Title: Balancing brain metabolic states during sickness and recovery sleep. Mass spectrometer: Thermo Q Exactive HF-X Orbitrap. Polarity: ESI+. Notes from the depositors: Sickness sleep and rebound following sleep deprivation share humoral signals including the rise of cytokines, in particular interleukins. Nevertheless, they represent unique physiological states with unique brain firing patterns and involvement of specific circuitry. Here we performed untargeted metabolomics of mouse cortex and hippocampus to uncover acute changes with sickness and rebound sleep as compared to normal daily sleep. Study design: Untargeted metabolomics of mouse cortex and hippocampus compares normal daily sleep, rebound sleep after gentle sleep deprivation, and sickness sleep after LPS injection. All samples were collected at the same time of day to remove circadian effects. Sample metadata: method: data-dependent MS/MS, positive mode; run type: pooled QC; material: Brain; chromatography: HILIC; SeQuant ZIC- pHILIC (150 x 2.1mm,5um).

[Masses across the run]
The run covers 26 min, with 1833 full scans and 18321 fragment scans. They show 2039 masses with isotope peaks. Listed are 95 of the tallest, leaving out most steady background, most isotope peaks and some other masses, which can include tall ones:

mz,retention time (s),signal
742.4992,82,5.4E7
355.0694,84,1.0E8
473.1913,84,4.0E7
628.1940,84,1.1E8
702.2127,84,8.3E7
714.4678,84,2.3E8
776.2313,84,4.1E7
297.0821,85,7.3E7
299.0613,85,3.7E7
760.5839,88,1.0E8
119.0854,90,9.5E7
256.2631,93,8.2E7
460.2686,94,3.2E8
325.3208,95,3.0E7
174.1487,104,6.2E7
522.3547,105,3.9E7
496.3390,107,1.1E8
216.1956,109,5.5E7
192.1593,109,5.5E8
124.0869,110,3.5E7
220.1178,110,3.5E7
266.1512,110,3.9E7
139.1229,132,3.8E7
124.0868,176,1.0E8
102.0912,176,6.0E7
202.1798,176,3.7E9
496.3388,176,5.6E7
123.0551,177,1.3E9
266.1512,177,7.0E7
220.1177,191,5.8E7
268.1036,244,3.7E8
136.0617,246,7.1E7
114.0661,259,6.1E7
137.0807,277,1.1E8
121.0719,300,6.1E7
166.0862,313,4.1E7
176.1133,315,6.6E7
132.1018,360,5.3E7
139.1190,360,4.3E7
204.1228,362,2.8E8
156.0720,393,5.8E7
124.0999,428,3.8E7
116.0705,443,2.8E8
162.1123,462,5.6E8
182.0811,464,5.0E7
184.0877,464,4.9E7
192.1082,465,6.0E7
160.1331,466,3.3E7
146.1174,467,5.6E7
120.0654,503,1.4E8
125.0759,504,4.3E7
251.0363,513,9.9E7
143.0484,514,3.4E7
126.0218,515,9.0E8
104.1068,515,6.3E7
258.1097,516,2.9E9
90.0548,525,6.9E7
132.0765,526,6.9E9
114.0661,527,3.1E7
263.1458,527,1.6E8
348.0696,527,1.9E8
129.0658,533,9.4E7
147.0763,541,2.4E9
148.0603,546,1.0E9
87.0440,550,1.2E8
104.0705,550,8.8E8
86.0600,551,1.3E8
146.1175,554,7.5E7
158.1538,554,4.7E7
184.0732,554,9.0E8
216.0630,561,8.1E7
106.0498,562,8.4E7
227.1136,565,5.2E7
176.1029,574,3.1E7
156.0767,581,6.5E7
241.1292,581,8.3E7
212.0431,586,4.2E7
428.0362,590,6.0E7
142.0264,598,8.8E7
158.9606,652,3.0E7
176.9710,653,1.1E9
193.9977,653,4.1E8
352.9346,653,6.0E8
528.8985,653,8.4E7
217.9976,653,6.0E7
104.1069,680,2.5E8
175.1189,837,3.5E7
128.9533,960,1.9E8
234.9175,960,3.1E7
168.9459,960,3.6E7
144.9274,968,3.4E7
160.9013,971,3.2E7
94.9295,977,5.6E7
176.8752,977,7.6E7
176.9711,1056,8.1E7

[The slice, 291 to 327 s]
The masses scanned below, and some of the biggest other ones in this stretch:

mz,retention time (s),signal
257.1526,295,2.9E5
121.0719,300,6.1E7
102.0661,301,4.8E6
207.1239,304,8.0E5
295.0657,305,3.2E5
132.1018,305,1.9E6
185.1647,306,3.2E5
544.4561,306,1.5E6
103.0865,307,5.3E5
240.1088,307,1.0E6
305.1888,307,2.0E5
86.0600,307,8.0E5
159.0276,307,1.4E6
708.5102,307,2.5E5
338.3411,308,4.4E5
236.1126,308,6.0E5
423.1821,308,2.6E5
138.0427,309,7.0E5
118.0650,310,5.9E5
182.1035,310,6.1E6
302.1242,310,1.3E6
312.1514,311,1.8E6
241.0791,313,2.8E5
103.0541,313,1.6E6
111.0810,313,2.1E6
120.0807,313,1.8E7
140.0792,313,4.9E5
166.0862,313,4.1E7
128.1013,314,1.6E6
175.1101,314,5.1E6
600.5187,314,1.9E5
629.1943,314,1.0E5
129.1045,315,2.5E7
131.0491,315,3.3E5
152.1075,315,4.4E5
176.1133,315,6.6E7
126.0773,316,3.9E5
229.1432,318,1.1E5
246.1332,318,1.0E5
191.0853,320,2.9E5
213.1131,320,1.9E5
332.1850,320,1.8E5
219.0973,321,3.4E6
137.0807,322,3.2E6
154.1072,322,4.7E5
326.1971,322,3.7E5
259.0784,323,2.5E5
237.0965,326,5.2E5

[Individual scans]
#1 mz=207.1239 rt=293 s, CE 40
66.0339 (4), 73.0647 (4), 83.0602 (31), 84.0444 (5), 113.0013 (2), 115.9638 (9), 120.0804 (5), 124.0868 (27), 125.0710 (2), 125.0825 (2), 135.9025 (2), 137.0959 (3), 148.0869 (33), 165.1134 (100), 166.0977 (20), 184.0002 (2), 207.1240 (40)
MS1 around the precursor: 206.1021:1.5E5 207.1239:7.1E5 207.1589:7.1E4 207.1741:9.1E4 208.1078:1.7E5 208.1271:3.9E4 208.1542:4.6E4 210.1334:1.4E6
Composition C10H15N4O+; not identified further. Estimated probability 0.95.
Annotated peaks:
66.0339 C4H4N+
73.0647 C4H9O+
83.0602 C4H7N2+
84.0444 C4H6NO+
120.0804 C8H10N+
124.0868 C6H10N3+
148.0869 C8H10N3+
165.1134 C8H13N4+
166.0977 C8H12N3O+
207.1240 C10H15N4O+ (precursor)

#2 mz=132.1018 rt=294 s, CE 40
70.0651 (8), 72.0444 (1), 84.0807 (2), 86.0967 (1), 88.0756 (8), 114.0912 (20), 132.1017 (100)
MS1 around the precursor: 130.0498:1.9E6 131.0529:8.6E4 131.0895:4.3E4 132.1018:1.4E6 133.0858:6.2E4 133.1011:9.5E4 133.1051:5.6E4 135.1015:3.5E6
Formula C6H13NO2, ion [M+H]+. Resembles 4-(2-Hydroxyethyl)morpholine (OCCN1CCOCC1) but not peak for peak; possibly an isomer.
Annotated peaks:
70.0651 C4H8N+
84.0807 C5H10N+
86.0967 C5H12N+
88.0756 C4H10NO+
114.0912 C6H12NO+
132.1017 C6H14NO2+ (precursor)

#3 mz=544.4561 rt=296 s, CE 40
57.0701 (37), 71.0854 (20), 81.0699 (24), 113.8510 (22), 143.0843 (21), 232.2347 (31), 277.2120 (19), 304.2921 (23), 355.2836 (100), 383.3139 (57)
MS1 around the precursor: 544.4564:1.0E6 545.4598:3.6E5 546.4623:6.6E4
Likely formula C31H58O6 ([M+NH4]+, ion C31H62NO6+). Estimated probability 0.94. Class: Glycerolipids.
Annotated peaks:
57.0701 C4H9+
71.0854 C5H11+
81.0699 C6H9+
355.2836 C21H39O4+
383.3139 C23H43O4+

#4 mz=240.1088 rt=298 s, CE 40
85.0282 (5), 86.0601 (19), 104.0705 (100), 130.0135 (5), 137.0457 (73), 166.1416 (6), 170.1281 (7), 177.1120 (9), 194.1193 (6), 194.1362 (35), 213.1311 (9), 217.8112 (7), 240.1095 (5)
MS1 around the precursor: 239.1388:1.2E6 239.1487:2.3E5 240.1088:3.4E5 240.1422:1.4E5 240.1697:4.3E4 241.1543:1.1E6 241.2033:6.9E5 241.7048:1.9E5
Likely formula C9H13N5O3 ([M+H]+, ion C9H14N5O3+). Estimated probability 0.94.
Annotated peaks:
85.0282 C4H5O2+
86.0601 C4H8NO+
104.0705 C4H10NO2+
137.0457 C5H5N4O+
240.1095 C9H14N5O3+ (precursor)

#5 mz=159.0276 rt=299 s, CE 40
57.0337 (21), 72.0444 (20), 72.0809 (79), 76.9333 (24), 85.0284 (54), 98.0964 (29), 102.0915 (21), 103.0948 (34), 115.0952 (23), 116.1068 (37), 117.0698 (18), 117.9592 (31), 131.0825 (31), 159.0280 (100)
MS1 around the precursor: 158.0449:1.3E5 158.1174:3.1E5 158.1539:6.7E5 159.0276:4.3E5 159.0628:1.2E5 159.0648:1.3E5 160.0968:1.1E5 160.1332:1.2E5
Composition C5H4N4NaO+; not identified further. This ion alone may not settle the call. The spectrum may be mixed.

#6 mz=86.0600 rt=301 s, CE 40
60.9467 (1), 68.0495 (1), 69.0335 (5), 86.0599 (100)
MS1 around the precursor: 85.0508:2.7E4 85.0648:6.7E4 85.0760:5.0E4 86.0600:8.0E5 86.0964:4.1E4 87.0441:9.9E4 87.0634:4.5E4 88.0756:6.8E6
Composition C4H8NO+; not identified further. Estimated probability 0.99.
Annotated peaks:
68.0495 C4H6N+
69.0335 C4H5O+
86.0599 C4H8NO+ (precursor)
Candidates for C4H7NO [M+H]+, with the chance of each:
crotonoamide, CC=CC(N)=O 7%
Methacrylamide, C=C(C)C(N)=O 5%
cyclopropanecarboxamide, NC(=O)C1CC1 4%
not listed 84%

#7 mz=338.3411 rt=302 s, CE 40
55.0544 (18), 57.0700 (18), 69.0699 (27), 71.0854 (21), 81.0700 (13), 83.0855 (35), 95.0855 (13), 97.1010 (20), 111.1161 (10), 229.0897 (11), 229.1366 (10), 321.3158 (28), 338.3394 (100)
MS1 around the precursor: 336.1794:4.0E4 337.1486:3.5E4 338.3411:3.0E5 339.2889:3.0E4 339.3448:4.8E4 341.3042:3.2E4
Composition C22H44NO+; not identified further. Estimated probability 1.00.
Annotated peaks:
55.0544 C4H7+
57.0700 C4H9+
69.0699 C5H9+
71.0854 C5H11+
81.0700 C6H9+
83.0855 C6H11+
95.0855 C7H11+
97.1010 C7H13+
111.1161 C8H15+
321.3158 C22H41O+
338.3394 C22H44NO+ (precursor)

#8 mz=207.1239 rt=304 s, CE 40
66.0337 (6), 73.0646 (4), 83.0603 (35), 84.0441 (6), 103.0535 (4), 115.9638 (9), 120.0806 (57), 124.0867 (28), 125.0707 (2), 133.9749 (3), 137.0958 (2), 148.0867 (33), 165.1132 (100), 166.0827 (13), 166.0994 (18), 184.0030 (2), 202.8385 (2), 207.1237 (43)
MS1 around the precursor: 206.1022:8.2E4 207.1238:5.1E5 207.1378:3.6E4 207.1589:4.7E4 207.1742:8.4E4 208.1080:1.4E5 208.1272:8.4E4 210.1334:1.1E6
Likely formula C10H14N4O ([M+H]+, ion C10H15N4O+). Estimated probability 0.78.
Annotated peaks:
66.0337 C4H4N+
83.0603 C4H7N2+
84.0441 C4H6NO+
103.0535 C8H7+
120.0806 C8H10N+
124.0867 C6H10N3+
148.0867 C8H10N3+
165.1132 C8H13N4+
207.1237 C10H15N4O+ (precursor)

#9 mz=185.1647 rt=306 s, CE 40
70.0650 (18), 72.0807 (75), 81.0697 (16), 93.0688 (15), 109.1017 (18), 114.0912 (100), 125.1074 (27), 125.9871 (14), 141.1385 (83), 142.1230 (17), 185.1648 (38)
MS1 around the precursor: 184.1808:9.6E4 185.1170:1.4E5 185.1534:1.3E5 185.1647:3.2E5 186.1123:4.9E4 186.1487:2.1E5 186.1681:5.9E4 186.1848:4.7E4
Composition C10H21N2O+; not identified further. Estimated probability 0.95.
Annotated peaks:
70.0650 C4H8N+
72.0807 C4H10N+
81.0697 C6H9+
93.0688 C7H9+
109.1017 C8H13+
114.0912 C6H12NO+
125.1074 C7H13N2+
141.1385 C8H17N2+
142.1230 C8H16NO+
185.1648 C10H21N2O+ (precursor)

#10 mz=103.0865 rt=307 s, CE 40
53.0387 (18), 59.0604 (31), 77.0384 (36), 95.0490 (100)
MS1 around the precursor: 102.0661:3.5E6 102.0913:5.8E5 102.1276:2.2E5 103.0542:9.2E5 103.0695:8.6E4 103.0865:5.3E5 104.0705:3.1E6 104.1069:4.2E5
Composition C4H11N2O+; not identified further. This ion alone may not settle the call. The spectrum may be mixed.

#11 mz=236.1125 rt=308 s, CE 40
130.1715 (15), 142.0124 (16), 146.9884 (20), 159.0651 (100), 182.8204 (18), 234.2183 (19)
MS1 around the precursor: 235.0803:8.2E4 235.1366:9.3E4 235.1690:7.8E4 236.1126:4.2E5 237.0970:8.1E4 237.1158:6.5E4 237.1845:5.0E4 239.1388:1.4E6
[M+NH4]+ of C9H14O6; best candidate, uncertain: triacetin, CC(=O)OCC(COC(C)=O)OC(C)=O. Estimated probability 0.53.
Annotated peaks:
159.0651 C7H11O4+
Candidates for C9H14O6 [M+NH4]+, with the chance of each:
triacetin, CC(=O)OCC(COC(C)=O)OC(C)=O 53%
not listed 47%

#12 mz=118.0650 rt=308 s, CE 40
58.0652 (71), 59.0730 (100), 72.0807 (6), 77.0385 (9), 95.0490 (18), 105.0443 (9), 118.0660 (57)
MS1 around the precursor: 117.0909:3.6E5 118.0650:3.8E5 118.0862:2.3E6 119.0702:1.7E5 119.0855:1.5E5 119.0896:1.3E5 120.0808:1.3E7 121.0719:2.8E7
Fragments with one fitting formula: 77.0385 C6H5+. Formula: undetermined. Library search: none. The spectrum may be mixed.

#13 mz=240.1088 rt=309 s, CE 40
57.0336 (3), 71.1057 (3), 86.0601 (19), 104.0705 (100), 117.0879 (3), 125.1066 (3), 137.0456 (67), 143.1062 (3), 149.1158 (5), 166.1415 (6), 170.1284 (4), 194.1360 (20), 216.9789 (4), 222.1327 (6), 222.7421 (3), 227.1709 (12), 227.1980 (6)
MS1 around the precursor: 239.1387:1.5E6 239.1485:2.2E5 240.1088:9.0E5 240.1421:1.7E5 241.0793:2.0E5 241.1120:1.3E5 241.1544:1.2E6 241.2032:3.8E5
Ion formula probably C9H14N5O3+. The call may need more than this one scan. Estimated probability 0.75.
Annotated peaks:
86.0601 C4H8NO+
104.0705 C4H10NO2+
137.0456 C5H5N4O+

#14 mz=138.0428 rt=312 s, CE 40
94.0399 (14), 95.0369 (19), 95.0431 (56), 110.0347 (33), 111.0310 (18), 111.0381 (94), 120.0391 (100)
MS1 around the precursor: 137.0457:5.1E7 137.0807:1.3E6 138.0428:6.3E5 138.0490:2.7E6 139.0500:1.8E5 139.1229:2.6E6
Fragments with one fitting formula: 110.0347 C4H4N3O+, 94.0399 C4H4N3+. Formula: undetermined. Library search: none. The spectrum may be mixed.

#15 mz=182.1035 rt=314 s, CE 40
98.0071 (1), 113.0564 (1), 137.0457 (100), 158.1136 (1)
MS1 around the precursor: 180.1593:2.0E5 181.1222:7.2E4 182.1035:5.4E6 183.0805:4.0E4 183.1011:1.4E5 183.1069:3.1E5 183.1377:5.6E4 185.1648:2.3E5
Likely formula C7H11N5O ([M+H]+, ion C7H12N5O+). Estimated probability 0.73.
Annotated peaks:
137.0457 C5H5N4O+

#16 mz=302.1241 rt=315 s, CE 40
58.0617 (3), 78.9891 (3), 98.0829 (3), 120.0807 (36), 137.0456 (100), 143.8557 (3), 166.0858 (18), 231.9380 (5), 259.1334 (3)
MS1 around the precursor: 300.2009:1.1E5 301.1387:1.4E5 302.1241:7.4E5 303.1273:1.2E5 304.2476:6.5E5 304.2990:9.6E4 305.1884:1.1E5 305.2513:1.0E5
Ion formula probably C14H16N5O3+. This scan alone may not settle the call. Estimated probability 0.75.
Annotated peaks:
120.0807 C8H10N+
137.0456 C5H5N4O+
166.0858 C9H12NO2+

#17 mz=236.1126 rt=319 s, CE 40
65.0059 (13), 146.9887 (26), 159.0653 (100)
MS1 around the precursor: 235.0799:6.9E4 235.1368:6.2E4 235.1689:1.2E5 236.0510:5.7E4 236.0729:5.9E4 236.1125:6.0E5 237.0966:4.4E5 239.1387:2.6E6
Tentatively triacetin, CC(=O)OCC(COC(C)=O)OC(C)=O or a related isomer (C9H14O6, [M+NH4]+). Estimated probability 0.52.
Annotated peaks:
159.0653 C7H11O4+
Candidates for C9H14O6 [M+NH4]+, with the chance of each:
triacetin, CC(=O)OCC(COC(C)=O)OC(C)=O 48%
not listed 52%

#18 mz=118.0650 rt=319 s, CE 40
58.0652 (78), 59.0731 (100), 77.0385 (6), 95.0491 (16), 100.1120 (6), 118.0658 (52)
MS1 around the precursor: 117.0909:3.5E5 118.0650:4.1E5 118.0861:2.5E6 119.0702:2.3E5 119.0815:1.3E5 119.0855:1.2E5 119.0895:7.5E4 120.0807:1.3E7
Fragments with one fitting formula: 77.0385 C6H5+. Formula: undetermined. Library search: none. The spectrum may be mixed.

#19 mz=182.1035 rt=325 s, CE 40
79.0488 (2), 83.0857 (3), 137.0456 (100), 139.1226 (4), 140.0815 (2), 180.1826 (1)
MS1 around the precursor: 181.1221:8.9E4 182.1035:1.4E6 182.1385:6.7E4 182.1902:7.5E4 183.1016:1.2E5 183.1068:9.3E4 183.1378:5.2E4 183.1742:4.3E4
Likely formula C7H11N5O ([M+H]+, ion C7H12N5O+). Estimated probability 0.78.
Annotated peaks:
137.0456 C5H5N4O+

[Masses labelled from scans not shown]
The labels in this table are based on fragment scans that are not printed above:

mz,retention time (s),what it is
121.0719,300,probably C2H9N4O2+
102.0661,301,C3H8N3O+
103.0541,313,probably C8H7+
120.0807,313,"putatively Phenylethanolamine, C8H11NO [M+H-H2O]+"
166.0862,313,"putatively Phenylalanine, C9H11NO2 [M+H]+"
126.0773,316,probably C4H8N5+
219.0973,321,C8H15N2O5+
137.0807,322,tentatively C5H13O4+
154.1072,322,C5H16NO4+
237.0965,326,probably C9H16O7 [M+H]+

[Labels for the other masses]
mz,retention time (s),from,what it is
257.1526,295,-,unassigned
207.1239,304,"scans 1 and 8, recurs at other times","probably C10H14N4O [M+H]+ (perhaps background, or a peak's tail)"
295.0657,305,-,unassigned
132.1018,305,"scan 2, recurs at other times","tentatively 4-(2-Hydroxyethyl)morpholine or an isomer, C6H13NO2 [M+H]+, usually a lab contaminant (perhaps background, or a peak's tail)"
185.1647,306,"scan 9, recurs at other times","C10H21N2O+ (perhaps background, or a peak's tail)"
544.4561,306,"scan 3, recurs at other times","probably C31H58O6 [M+NH4]+ (perhaps background, or a peak's tail)"
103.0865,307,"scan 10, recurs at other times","probably C4H11N2O+ (the spectrum may be mixed) (perhaps background, or a peak's tail)"
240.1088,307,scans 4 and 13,probably C9H13N5O3 [M+H]+
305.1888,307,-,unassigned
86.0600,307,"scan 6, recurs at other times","C4H8NO+ (perhaps background, or a peak's tail)"
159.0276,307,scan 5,probably C5H4N4NaO+ (the spectrum may be mixed)
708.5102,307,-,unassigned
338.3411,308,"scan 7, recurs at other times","C22H44NO+ (perhaps background, or a peak's tail)"
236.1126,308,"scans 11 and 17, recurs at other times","tentatively triacetin, C9H14O6 [M+NH4]+ (perhaps background, or a peak's tail)"
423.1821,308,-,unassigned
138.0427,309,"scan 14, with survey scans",probably an isotope peak of 137.0457
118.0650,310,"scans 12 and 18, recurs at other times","unassigned (perhaps background, or a peak's tail)"
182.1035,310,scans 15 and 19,probably C7H11N5O [M+H]+
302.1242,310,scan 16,tentatively C14H16N5O3+
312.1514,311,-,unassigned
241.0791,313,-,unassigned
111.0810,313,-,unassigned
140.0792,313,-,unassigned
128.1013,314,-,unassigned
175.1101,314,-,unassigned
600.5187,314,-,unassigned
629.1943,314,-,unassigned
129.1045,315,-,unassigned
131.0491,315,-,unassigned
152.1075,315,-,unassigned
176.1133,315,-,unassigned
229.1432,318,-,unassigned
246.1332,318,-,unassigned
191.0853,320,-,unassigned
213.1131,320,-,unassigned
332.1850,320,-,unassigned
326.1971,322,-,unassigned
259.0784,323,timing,probably [M+Na]+ of the molecule that gives 237.0965 (C9H16O7)

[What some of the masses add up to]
- At 326 s, 2 masses probably come from one molecule, C9H16O7: 237.0965 [M+H]+ and 259.0784 [M+Na]+.